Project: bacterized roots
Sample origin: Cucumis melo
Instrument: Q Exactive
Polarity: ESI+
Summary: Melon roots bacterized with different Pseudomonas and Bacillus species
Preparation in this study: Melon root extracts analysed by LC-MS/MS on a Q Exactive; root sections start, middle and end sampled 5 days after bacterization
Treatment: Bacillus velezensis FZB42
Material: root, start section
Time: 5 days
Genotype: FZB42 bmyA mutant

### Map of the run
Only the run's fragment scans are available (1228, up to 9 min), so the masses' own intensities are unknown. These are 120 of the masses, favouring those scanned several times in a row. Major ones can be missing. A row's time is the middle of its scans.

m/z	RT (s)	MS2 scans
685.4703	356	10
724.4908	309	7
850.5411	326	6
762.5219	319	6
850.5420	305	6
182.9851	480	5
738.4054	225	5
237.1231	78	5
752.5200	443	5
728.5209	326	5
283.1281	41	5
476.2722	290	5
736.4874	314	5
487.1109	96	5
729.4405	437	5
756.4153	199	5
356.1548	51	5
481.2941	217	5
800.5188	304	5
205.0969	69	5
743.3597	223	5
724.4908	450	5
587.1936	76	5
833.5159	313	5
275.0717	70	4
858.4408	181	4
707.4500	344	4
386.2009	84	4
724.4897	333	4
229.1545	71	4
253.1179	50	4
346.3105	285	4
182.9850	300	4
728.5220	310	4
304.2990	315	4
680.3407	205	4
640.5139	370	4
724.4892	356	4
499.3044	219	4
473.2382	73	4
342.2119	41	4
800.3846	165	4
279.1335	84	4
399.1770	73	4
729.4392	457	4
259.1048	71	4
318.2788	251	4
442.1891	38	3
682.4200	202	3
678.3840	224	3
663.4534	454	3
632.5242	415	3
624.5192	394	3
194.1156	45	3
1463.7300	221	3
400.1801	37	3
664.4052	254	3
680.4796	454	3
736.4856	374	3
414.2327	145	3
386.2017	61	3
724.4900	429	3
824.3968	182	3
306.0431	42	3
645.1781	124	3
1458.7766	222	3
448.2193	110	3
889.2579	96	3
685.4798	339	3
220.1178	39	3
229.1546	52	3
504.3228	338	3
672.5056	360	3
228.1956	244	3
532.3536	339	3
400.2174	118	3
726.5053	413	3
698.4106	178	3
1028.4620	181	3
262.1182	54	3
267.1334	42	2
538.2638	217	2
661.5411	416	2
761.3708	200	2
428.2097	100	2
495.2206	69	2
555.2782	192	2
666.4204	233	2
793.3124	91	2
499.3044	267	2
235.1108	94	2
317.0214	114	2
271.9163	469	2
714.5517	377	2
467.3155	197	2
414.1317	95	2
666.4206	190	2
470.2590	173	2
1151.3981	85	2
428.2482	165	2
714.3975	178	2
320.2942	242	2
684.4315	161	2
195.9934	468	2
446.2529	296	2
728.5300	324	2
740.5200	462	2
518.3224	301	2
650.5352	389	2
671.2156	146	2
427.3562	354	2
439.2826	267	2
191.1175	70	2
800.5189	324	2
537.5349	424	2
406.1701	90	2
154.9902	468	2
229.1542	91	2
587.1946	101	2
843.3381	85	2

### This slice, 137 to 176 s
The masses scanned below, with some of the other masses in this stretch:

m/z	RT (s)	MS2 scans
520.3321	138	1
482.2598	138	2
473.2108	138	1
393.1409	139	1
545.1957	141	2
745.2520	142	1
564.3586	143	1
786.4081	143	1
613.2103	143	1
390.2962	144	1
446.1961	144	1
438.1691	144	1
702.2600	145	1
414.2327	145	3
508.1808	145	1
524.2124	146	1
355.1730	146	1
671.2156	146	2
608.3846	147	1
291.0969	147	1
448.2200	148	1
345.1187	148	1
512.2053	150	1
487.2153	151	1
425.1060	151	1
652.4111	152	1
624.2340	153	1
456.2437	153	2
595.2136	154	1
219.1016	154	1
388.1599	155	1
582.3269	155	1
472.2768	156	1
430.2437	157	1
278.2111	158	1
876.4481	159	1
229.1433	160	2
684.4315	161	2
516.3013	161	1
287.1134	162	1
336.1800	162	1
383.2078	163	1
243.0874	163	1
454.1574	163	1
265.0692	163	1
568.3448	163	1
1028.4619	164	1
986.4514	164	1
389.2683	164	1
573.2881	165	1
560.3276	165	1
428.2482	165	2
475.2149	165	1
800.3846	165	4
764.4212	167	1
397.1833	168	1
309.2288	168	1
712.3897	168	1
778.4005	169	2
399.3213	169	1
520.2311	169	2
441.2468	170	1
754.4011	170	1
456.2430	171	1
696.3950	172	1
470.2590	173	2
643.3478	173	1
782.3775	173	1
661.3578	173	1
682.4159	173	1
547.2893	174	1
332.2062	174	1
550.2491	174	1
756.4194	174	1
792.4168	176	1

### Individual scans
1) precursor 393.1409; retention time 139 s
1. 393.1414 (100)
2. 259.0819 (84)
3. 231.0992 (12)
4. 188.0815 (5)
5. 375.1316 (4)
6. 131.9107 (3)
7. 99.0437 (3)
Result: C17H21N4O7+; most likely C17H20N4O7 as [M+H]+. No structure assigned. Class: Pteridines and derivatives.
Peaks:
- 188.0815 C10H10N3O+
- 231.0992 C12H13N3O2+•
- 393.1414 precursor
Possible structures for C17H20N4O7 [M+H]+ (probability):
- Cc1cc2nc3c(=O)[nH]c(=O)nc-3n(CC(O)C(O)C(O)CO)c2cc1CO, p=0.19
- Riboflavol, Cc1cc2nc3c(=O)n(O)c(=O)nc-3n(CC(O)C(O)C(O)CO)c2cc1C, p=0.16
- Cc1cc2c(nc3c(=O)[nH]c(=O)nc-3n2CC(O)C(O)C(O)CO)c(O)c1C (in silico), p=0.09
- Cc1cc2c(cc1C)[n+]([O-])c1c(=O)[nH]c(=O)nc-1n2CC(O)C(O)C(O)CO, p=0.05
- Cc1cc2nc3c(=O)[nH]c(=O)nc-3n(CC(O)C(O)C(O)CO)c2c(O)c1C (in silico), p=0.04
- something else, p=0.47

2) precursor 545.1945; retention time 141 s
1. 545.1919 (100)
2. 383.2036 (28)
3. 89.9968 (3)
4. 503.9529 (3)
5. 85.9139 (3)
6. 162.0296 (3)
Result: Unassigned.

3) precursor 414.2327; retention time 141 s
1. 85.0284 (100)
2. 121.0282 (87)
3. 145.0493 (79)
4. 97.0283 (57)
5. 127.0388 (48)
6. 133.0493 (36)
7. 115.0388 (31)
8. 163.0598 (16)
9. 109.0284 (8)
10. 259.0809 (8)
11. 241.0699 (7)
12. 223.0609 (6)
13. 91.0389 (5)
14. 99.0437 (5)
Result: [M+NH4]+ of C17H32O10; a weak lead is hexyl 6-O-pentopyranosylhexopyranoside, CCCCCCOC1OC(COC2OCC(O)C(O)C2O)C(O)C(O)C1O or something close to it. Class: Fatty Acyls.
Peaks:
- 85.0284 C4H5O2+
- 91.0389 C3H7O3+
- 97.0283 C5H5O2+
- 99.0437 C5H7O2+
- 109.0284 C6H5O2+
- 115.0388 C5H7O3+
- 121.0282 C7H5O2+
- 127.0388 C6H7O3+
- 133.0493 C5H9O4+
- 145.0493 C6H9O4+
- 163.0598 C6H11O5+
Possible structures for C17H32O10 [M+NH4]+ (probability):
- hexyl 6-O-pentopyranosylhexopyranoside, CCCCCCOC1OC(COC2OCC(O)C(O)C2O)C(O)C(O)C1O, p=0.42
- 1-Hexanol arabinosylglucoside, CCCCCCOC1OC(COC2OC(CO)C(O)C2O)C(O)C(O)C1O, p=0.09
- something else, p=0.49

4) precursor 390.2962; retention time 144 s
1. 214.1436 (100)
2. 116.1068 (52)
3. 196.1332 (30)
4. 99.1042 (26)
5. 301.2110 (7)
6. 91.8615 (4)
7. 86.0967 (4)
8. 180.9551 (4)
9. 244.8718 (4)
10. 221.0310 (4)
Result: Ranked ion formulas (unconfirmed): C19H40N3O5+, score 0.52. If right, neutral C19H39N3O5, [M+H]+. If C19H40N3O5+: peaks explained: 301.2110 C15H29N2O4+, 214.1436 C11H20NO3+, 196.1332 C11H18NO2+, 116.1068 C6H14NO+, 86.0967 C5H12N+.

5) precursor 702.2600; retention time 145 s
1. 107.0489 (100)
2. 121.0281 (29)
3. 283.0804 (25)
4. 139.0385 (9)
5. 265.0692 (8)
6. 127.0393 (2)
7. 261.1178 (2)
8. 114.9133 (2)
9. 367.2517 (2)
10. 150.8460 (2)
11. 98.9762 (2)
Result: C31H44NO17+; most likely C31H40O17 as [M+NH4]+. No structure assigned.
Peaks:
- 107.0489 C7H7O+
- 121.0281 C7H5O2+
- 139.0385 C7H7O3+
- 265.0692 C13H13O6+
- 283.0804 C13H15O7+

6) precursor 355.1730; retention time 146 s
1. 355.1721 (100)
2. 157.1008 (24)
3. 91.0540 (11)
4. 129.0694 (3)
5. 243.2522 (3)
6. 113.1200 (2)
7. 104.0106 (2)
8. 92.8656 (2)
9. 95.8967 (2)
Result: By mass alone: 157.1008 C12H13+, 129.0694 C10H9+, 91.0540 C7H7+. Ranked ion formulas (unconfirmed): C18H27O7+, score 0.09.

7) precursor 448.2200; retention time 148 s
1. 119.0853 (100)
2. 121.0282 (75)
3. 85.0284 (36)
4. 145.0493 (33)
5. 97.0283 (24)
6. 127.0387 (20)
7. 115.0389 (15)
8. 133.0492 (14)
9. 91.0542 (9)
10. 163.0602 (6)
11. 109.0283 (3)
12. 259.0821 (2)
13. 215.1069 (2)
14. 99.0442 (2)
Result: C20H34NO10+; most likely C20H30O10 as [M+NH4]+. No structure assigned.
Peaks:
- 85.0284 C4H5O2+
- 91.0542 C7H7+
- 97.0283 C5H5O2+
- 115.0389 C5H7O3+
- 119.0853 C9H11+
- 121.0282 C7H5O2+
- 127.0387 C6H7O3+
- 133.0492 C5H9O4+
- 145.0493 C6H9O4+
- 163.0602 C6H11O5+
Possible structures for C20H30O10 [M+NH4]+ (probability):
- CC(COC1OC(COC2OCC(O)C(O)C2O)C(O)C(O)C1O)c1ccccc1 (in silico), p=0.09
- OC1COC(OCC2OC(OCCCc3ccccc3)C(O)C(O)C2O)C(O)C1O (in silico), p=0.03
- something else, p=0.88

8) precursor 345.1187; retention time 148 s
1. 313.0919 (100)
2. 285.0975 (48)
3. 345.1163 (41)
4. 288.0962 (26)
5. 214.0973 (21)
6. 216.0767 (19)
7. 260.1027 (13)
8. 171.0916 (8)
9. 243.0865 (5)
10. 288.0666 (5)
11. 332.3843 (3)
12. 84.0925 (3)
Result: C16H17N4O5+; most likely C16H16N4O5 as [M+H]+. No structure assigned. Class: Pteridines and derivatives.
Peaks:
- 171.0916 C11H11N2+
- 214.0973 C12H12N3O+
- 216.0767 C11H10N3O2+
- 243.0865 C12H11N4O2+
- 260.1027 C13H14N3O3+
- 285.0975 C14H13N4O3+
- 288.0962 C14H14N3O4+
- 313.0919 C15H13N4O4+
- 345.1163 precursor

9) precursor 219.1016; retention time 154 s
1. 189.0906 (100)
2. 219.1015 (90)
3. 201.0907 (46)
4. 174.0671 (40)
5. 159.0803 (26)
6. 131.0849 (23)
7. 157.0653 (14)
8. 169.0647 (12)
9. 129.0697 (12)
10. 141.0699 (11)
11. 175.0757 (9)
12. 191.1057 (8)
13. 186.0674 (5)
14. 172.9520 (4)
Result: Composition C13H15O3+; not identified further.
Peaks:
- 129.0697 C10H9+
- 131.0849 C10H11+
- 141.0699 C11H9+
- 157.0653 C11H9O+
- 159.0803 C11H11O+
- 169.0647 C12H9O+
- 174.0671 C11H10O2+•
- 175.0757 C11H11O2+
- 189.0906 C12H13O2+
- 191.1057 C12H15O2+
- 201.0907 C13H13O2+
- 219.1015 precursor

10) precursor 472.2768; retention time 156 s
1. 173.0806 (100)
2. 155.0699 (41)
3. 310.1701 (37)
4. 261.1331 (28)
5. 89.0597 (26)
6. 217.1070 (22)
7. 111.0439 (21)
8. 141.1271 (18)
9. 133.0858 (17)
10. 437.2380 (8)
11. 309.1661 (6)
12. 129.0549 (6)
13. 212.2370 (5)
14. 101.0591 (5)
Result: [M+NH4]+ of C20H38O11; a weak lead is O=C(O)CCCCC(=O)OCCOCCOCCOCCOCCOCCOCCO or something close to it.
Peaks:
- 89.0597 C4H9O2+
- 101.0591 C5H9O2+
- 111.0439 C6H7O2+
- 129.0549 C6H9O3+
- 133.0858 C6H13O3+
- 141.1271 C9H17O+
- 155.0699 C8H11O3+
- 173.0806 C8H13O4+
- 212.2370 C14H30N+
- 217.1070 C10H17O5+
- 437.2380 C20H37O10+
Possible structures for C20H38O11 [M+NH4]+ (probability):
- O=C(O)CCCCC(=O)OCCOCCOCCOCCOCCOCCOCCO, p=0.42
- something else, p=0.58

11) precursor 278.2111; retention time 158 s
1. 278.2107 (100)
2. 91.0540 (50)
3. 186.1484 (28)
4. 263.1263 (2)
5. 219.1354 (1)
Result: C17H28NO2+; most likely C17H27NO2 as [M+H]+. No structure assigned. Class: Benzene and substituted derivatives.
Peaks:
- 91.0540 C7H7+
- 186.1484 C10H20NO2+
- 278.2107 precursor

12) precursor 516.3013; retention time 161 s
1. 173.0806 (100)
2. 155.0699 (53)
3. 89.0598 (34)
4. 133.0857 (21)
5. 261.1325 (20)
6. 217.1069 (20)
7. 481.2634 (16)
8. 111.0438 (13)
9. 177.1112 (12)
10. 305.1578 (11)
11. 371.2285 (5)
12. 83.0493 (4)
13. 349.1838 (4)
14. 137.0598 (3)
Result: C22H46NO12+; most likely C22H42O12 as [M+NH4]+. No structure assigned.
Peaks:
- 83.0493 C5H7O+
- 89.0598 C4H9O2+
- 111.0438 C6H7O2+
- 133.0857 C6H13O3+
- 155.0699 C8H11O3+
- 173.0806 C8H13O4+
- 177.1112 C8H17O4+
- 217.1069 C10H17O5+
- 261.1325 C12H21O6+
- 371.2285 C16H35O9+
- 481.2634 C22H41O11+

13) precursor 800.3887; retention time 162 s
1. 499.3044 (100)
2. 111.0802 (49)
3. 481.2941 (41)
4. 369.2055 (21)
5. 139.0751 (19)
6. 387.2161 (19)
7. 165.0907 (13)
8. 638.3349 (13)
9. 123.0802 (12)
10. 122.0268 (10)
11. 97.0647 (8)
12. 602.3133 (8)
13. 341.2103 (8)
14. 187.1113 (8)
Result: C39H62NO14S+; most likely C39H61NO14S as [M+H]+. No structure assigned. Class: Steroids and steroid derivatives.
Peaks:
- 97.0647 C6H9O+
- 111.0802 C7H11O+
- 122.0268 C3H8NO2S+
- 123.0802 C8H11O+
- 139.0751 C8H11O2+
- 165.0907 C10H13O2+
- 187.1113 C13H15O+
- 341.2103 C22H29O3+
- 369.2055 C23H29O4+
- 387.2161 C23H31O5+
- 481.2941 C30H41O5+
- 499.3044 C30H43O6+
- 638.3349 C33H52NO9S+
Possible structures for C39H61NO14S [M+H]+ (probability):
- CC1(C)C(=O)C(OC2OC(CO)C(O)C(O)C2O)CC2C1=CCC1C2(C)C(=O)CC2(C)C(C(C)(O)C(=O)CC(SCC(N)C(=O)O)C(C)(C)O)C(O)CC12C (in silico), p=0.14
- something else, p=0.86

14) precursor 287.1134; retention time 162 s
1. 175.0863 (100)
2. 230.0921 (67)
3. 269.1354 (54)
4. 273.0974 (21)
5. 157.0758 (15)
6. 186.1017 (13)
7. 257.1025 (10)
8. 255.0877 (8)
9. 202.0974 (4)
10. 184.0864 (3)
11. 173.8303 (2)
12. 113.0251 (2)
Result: C14H15N4O3+; most likely C14H14N4O3 as [M+H]+. No structure assigned. Class: Pteridines and derivatives.
Peaks:
- 157.0758 C10H9N2+
- 175.0863 C10H11N2O+
- 186.1017 C11H12N3+
- 230.0921 C12H12N3O2+
- 255.0877 C13H11N4O2+
- 257.1025 C13H13N4O2+
- 273.0974 C13H13N4O3+
Possible structures for C14H14N4O3 [M+H]+ (probability):
- 10-(methoxymethyl)-7,8-dimethylbenzo[g]pteridine-2,4-dione, COCn1c2nc(=O)[nH]c(=O)c-2nc2cc(C)c(C)cc21, p=0.32
- 10-(2-hydroxyethyl)-7,8-dimethylbenzo[g]pteridine-2,4-dione, Cc1cc2nc3c(=O)[nH]c(=O)nc-3n(CCO)c2cc1C, p=0.08
- COCn1c(=O)nc(O)c2nc3cc(C)c(C)cc3nc21 (in silico), p=0.04
- Cc1cc2c(cc1C)[n+]([O-])c1c(=O)n(C)c(=O)nc-1n2C, p=0.03
- something else, p=0.53

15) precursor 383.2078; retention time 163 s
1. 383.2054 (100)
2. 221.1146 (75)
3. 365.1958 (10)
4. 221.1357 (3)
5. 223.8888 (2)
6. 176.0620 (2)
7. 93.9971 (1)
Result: Neutral losses: H2O to 365.1958. Ranked ion formulas (unconfirmed): C21H27N4O3+, score 0.36.

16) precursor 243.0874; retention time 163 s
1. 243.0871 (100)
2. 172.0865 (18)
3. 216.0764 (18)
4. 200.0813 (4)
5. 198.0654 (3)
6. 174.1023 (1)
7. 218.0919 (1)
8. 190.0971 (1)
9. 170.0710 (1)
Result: C12H10N4O2, seen as [M+H]+. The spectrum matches lumichrome, Cc1cc2nc3nc(O)nc(O)c3nc2cc1C (MSI level 2). Class: Pteridines and derivatives.
Peaks:
- 172.0865 C10H10N3+
- 198.0654 C11H8N3O+
- 200.0813 C11H10N3O+
- 216.0764 C11H10N3O2+
- 243.0871 precursor

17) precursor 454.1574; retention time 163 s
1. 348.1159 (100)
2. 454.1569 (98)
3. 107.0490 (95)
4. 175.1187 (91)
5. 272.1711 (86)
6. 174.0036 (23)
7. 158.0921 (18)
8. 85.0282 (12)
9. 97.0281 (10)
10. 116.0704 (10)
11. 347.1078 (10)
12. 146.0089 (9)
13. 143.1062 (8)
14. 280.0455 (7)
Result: By mass alone: 158.0921 C6H12N3O2+, 116.0704 C5H10NO2+, 107.0490 C7H7O+, 85.0282 C4H5O2+.

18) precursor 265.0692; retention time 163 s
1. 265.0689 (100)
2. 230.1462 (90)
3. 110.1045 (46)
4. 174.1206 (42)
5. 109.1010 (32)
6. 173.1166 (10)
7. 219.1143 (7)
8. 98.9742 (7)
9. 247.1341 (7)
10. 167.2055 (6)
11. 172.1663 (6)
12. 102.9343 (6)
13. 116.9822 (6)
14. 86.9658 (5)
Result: Comes out with scan 16, and together they fit one molecule, C12H10N4O2, as [M+H]+ there and [M+Na]+ here. So this ion is probably C12H10N4NaO2+.

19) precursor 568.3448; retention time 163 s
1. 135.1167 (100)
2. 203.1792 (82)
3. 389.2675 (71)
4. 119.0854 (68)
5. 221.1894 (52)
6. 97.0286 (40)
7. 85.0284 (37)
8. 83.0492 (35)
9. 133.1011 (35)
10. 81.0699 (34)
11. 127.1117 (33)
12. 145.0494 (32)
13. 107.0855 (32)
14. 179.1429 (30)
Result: C30H50NO9+; most likely C30H46O9 as [M+NH4]+. No structure assigned.
Peaks:
- 81.0699 C6H9+
- 83.0492 C5H7O+
- 85.0284 C4H5O2+
- 97.0286 C5H5O2+
- 107.0855 C8H11+
- 119.0854 C9H11+
- 127.1117 C8H15O+
- 133.1011 C10H13+
- 135.1167 C10H15+
- 145.0494 C6H9O4+
- 179.1429 C12H19O+
- 203.1792 C15H23+
- 221.1894 C15H25O+
- 389.2675 C24H37O4+

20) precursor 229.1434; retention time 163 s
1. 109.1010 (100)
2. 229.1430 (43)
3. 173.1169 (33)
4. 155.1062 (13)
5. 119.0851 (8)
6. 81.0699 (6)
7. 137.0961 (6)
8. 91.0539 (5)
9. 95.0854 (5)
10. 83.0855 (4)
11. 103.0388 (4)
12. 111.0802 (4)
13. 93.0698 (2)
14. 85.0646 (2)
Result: C12H21O4+; most likely C12H20O4 as [M+H]+. No structure assigned.
Peaks:
- 81.0699 C6H9+
- 83.0855 C6H11+
- 91.0539 C7H7+
- 95.0854 C7H11+
- 103.0388 C4H7O3+
- 109.1010 C8H13+
- 119.0851 C9H11+
- 137.0961 C9H13O+
- 155.1062 C9H15O2+
- 173.1169 C9H17O3+
- 229.1430 precursor

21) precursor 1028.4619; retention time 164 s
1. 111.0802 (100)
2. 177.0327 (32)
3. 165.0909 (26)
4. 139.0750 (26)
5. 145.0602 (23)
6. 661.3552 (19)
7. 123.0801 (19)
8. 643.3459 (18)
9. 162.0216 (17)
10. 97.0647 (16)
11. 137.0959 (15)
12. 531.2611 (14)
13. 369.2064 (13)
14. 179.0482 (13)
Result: Ion formula probably C48H74N3O19S+. This scan alone may not settle the call.
Peaks:
- 97.0647 C6H9O+
- 111.0802 C7H11O+
- 123.0801 C8H11O+
- 137.0959 C9H13O+
- 139.0750 C8H11O2+
- 145.0602 C5H9N2O3+
- 162.0216 C5H8NO3S+
- 165.0909 C10H13O2+

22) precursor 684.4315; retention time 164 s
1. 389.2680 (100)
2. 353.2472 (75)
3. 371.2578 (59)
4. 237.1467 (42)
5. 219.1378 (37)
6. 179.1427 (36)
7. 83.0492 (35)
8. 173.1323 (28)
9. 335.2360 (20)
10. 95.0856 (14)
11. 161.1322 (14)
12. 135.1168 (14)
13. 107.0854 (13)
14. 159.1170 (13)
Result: C36H62NO11+; most likely C36H58O11 as [M+NH4]+. No structure assigned.
Peaks:
- 83.0492 C5H7O+
- 95.0856 C7H11+
- 107.0854 C8H11+
- 135.1168 C10H15+
- 159.1170 C12H15+
- 161.1322 C12H17+
- 173.1323 C13H17+
- 179.1427 C12H19O+
- 219.1378 C14H19O2+
- 335.2360 C24H31O+
- 353.2472 C24H33O2+
- 371.2578 C24H35O3+
- 389.2680 C24H37O4+

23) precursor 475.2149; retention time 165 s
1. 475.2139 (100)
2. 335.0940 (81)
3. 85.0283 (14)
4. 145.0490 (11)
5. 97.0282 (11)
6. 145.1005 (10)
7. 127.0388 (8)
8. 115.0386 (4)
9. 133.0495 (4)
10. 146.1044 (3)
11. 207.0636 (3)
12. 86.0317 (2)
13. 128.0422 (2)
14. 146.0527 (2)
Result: Ion formula probably C20H36NaO11+.
Peaks:
- 85.0283 C4H5O2+
- 97.0282 C5H5O2+
- 115.0386 C5H7O3+
- 127.0388 C6H7O3+
- 133.0495 C5H9O4+
- 145.0490 C6H9O4+
- 145.1005 C11H13+
- 335.0940 C11H20NaO10+
- 475.2139 precursor

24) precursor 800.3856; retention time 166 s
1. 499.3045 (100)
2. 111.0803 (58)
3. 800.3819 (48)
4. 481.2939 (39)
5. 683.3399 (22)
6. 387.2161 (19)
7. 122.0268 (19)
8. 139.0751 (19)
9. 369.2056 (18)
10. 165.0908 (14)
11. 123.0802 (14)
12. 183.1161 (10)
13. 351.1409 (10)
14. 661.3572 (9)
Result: C39H62NO14S+; most likely C39H61NO14S as [M+H]+. No structure assigned. Class: Steroids and steroid derivatives.
Peaks:
- 111.0803 C7H11O+
- 122.0268 C3H8NO2S+
- 123.0802 C8H11O+
- 139.0751 C8H11O2+
- 165.0908 C10H13O2+
- 183.1161 C14H15+
- 351.1409 C22H23O2S+
- 369.2056 C23H29O4+
- 387.2161 C23H31O5+
- 481.2939 C30H41O5+
- 499.3045 C30H43O6+
- 683.3399 C38H51O11+
- 800.3819 precursor
Possible structures for C39H61NO14S [M+H]+ (probability):
- CC1(C)C(=O)C(OC2OC(CO)C(O)C(O)C2O)CC2C1=CCC1C2(C)C(=O)CC2(C)C(C(C)(O)C(=O)CC(SCC(N)C(=O)O)C(C)(C)O)C(O)CC12C (in silico), p=0.14
- something else, p=0.86

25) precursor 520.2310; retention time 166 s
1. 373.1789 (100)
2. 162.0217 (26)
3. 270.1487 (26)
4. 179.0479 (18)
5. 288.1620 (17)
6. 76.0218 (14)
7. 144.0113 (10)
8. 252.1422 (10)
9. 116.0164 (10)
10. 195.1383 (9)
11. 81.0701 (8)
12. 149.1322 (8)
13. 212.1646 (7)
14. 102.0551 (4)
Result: C22H38N3O9S+; most likely C22H37N3O9S as [M+H]+. No structure assigned. Class: Carboxylic acids and derivatives.
Peaks:
- 76.0218 C2H6NS+
- 81.0701 C6H9+
- 116.0164 C4H6NOS+
- 144.0113 C5H6NO2S+
- 149.1322 C11H17+
- 162.0217 C5H8NO3S+
- 195.1383 C12H19O2+
- 212.1646 C12H22NO2+
- 252.1422 C14H22NOS+
- 288.1620 C14H26NO3S+
- 373.1789 C17H29N2O5S+

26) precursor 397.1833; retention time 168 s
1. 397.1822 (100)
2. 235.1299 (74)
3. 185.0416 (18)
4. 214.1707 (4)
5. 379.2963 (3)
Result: Composition C18H30NaO8+; not identified further.
Peaks:
- 185.0416 C6H10NaO5+
- 235.1299 C12H20NaO3+
- 397.1822 precursor
Possible structures for C18H30O8 [M+Na]+ (probability):
- CCCCCC1C(=O)CCC1CC(=O)OC1OC(CO)C(O)C(O)C1O (in silico), p=0.06
- CCC(C)C=C(C)C(=O)C(C)(C)C(=O)OC1C(CO)OC(O)C(O)C1O, p=0.05
- something else, p=0.89

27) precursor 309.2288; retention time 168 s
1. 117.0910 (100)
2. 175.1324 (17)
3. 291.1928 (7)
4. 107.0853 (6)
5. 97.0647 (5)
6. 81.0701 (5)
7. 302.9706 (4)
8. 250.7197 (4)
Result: Ion formula probably C15H33O6+.
Peaks:
- 81.0701 C6H9+
- 97.0647 C6H9O+
- 107.0853 C8H11+
- 117.0910 C6H13O2+
- 175.1324 C9H19O3+
Possible structures for C15H32O6 [M+H]+ (probability):
- PPG (5), CC(O)COC(C)COC(C)COC(C)COC(C)CO, p=0.16
- something else, p=0.84

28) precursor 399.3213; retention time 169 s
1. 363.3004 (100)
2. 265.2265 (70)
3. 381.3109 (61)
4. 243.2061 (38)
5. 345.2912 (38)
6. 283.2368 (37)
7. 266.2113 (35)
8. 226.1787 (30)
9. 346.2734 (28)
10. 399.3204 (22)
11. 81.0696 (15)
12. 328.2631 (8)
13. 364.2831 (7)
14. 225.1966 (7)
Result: C22H43N2O4+; most likely C22H42N2O4 as [M+H]+. No structure assigned.
Peaks:
- 81.0696 C6H9+
- 225.1966 C13H25N2O+
- 226.1787 C13H24NO2+
- 243.2061 C13H27N2O2+
- 265.2265 C16H29N2O+
- 266.2113 C16H28NO2+
- 283.2368 C16H31N2O2+
- 328.2631 C22H34NO+
- 345.2912 C22H37N2O+
- 346.2734 C22H36NO2+
- 363.3004 C22H39N2O2+
- 364.2831 C22H38NO3+
- 381.3109 C22H41N2O3+
- 399.3204 precursor

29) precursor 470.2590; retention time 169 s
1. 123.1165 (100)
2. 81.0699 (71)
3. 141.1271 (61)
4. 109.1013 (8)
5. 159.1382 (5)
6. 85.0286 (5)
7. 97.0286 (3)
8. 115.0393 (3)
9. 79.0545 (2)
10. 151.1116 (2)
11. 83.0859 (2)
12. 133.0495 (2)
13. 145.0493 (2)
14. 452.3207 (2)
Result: Ion formula probably C20H40NO11+.
Peaks:
- 81.0699 C6H9+
- 85.0286 C4H5O2+
- 109.1013 C8H13+
- 123.1165 C9H15+
- 141.1271 C9H17O+
- 159.1382 C9H19O2+

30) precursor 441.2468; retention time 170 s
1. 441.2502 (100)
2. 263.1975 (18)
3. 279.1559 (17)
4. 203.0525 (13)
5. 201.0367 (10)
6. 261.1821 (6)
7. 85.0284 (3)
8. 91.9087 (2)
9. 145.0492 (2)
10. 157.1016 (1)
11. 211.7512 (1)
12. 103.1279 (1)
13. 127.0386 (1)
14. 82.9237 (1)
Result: Neutral losses: C6H12O6 to 261.1821. By mass alone: 157.1016 C12H13+, 85.0284 C4H5O2+. Ranked ion formulas (unconfirmed): C21H38NaO8+, score 0.10.

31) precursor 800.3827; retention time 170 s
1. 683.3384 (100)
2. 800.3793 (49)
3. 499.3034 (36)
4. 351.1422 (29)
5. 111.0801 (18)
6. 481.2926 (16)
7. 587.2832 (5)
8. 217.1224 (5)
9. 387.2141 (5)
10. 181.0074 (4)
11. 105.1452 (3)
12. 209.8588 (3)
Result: Ion formula probably C40H59NNaO14+. This ion alone may not settle the call.
Peaks:
- 111.0801 C7H11O+
- 217.1224 C14H17O2+
- 800.3793 precursor

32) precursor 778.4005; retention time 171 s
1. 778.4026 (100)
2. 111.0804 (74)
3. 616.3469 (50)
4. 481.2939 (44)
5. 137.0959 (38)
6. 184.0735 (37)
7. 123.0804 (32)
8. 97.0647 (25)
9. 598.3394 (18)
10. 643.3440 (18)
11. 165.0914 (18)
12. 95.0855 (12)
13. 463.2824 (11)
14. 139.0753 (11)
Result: Neutral losses: C6H10O5 to 616.3469, C6H12O6 to 598.3394. By mass alone: 165.0914 C10H13O2+, 137.0959 C9H13O+, 123.0804 C8H11O+, 111.0804 C7H11O+, 97.0647 C6H9O+, 95.0855 C7H11+.

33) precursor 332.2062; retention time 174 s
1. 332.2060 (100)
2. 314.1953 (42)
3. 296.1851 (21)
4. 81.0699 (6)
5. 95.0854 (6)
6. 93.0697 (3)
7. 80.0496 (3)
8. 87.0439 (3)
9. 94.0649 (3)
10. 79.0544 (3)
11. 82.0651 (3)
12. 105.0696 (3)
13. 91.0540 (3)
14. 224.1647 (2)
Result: Composition C16H30NO6+; not identified further.
Peaks:
- 79.0544 C6H7+
- 80.0496 C5H6N+
- 81.0699 C6H9+
- 82.0651 C5H8N+
- 87.0439 C4H7O2+
- 91.0540 C7H7+
- 93.0697 C7H9+
- 94.0649 C6H8N+
- 95.0854 C7H11+
- 105.0696 C8H9+
- 224.1647 C13H22NO2+
- 296.1851 C16H26NO4+
- 314.1953 C16H28NO5+
- 332.2060 precursor

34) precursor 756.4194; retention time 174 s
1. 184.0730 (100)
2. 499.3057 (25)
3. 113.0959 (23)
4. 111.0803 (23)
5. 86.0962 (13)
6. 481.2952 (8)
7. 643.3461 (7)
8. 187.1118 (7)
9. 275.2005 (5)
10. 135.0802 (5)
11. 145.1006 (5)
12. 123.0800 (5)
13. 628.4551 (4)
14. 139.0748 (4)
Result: By mass alone: 113.0959 C7H13O+, 111.0803 C7H11O+, 86.0962 C5H12N+.

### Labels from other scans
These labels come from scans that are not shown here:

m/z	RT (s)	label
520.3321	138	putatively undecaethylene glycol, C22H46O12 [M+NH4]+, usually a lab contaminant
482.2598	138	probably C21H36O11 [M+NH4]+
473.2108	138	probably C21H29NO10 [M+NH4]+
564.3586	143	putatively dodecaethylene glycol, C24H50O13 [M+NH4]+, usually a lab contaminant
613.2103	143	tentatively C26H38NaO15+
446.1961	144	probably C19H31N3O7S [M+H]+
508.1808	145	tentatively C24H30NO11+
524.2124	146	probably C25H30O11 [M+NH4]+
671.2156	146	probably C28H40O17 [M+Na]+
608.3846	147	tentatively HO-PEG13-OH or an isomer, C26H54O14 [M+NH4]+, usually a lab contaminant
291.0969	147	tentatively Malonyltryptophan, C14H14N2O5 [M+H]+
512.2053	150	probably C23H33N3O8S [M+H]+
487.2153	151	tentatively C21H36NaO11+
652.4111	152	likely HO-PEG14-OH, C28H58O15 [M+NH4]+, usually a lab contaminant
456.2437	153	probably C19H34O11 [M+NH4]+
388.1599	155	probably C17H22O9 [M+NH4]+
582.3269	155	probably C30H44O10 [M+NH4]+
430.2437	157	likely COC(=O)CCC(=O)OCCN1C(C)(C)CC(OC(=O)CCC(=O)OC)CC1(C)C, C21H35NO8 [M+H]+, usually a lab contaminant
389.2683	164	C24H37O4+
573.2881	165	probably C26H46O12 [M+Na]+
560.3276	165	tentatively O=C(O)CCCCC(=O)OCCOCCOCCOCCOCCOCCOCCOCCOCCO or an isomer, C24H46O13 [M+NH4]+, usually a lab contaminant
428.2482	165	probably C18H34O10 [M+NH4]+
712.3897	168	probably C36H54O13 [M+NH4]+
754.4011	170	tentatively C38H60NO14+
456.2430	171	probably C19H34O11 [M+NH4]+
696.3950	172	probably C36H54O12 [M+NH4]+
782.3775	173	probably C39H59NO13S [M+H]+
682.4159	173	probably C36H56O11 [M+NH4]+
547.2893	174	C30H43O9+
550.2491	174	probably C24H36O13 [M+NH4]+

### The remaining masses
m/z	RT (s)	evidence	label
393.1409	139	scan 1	probably C17H20N4O7 [M+H]+
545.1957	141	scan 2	unknown
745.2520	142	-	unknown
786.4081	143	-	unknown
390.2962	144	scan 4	unknown
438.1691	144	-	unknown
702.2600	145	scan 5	probably C31H40O17 [M+NH4]+
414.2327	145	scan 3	tentatively hexyl 6-O-pentopyranosylhexopyranoside or an isomer, C17H32O10 [M+NH4]+
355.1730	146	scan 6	unknown
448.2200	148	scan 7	probably C20H30O10 [M+NH4]+
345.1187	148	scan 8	probably C16H16N4O5 [M+H]+
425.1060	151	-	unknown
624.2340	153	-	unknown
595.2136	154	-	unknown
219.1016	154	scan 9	C13H15O3+
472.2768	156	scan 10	tentatively O=C(O)CCCCC(=O)OCCOCCOCCOCCOCCOCCOCCO or an isomer, C20H38O11 [M+NH4]+, usually a lab contaminant
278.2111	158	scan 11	probably C17H27NO2 [M+H]+
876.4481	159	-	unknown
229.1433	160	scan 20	probably C12H20O4 [M+H]+
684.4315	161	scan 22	probably C36H58O11 [M+NH4]+
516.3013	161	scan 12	probably C22H42O12 [M+NH4]+
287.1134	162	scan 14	probably C14H14N4O3 [M+H]+
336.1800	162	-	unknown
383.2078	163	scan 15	unknown
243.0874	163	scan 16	putatively lumichrome, C12H10N4O2 [M+H]+
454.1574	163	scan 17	unknown
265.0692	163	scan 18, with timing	probably [M+Na]+ of the molecule that gives 243.0874 (putatively lumichrome)
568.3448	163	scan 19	probably C30H46O9 [M+NH4]+
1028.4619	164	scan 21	tentatively C48H74N3O19S+
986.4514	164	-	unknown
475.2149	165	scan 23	tentatively C20H36NaO11+
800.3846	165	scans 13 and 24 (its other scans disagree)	probably C39H61NO14S [M+H]+
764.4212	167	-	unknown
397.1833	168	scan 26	C18H30NaO8+
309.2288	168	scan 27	tentatively C15H33O6+
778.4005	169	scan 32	unknown
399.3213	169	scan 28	probably C22H42N2O4 [M+H]+
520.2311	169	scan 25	probably C22H37N3O9S [M+H]+
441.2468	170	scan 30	unknown
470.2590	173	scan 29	tentatively C20H40NO11+
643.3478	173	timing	probably [M+H-2H2O]+ of the molecule that gives 696.3950 (C36H54O12)
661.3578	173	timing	probably [M+H-H2O]+ of the molecule that gives 696.3950 (C36H54O12)
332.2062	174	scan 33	C16H30NO6+
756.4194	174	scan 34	unknown
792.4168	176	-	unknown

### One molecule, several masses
- At 163 s, 2 masses probably come from one molecule, putatively lumichrome (C12H10N4O2): 243.0874 [M+H]+ and 265.0692 [M+Na]+.
- At 172 s, 3 masses probably come from one molecule, C36H54O12: 696.3950 [M+NH4]+, 661.3578 [M+H-H2O]+ and 643.3478 [M+H-2H2O]+.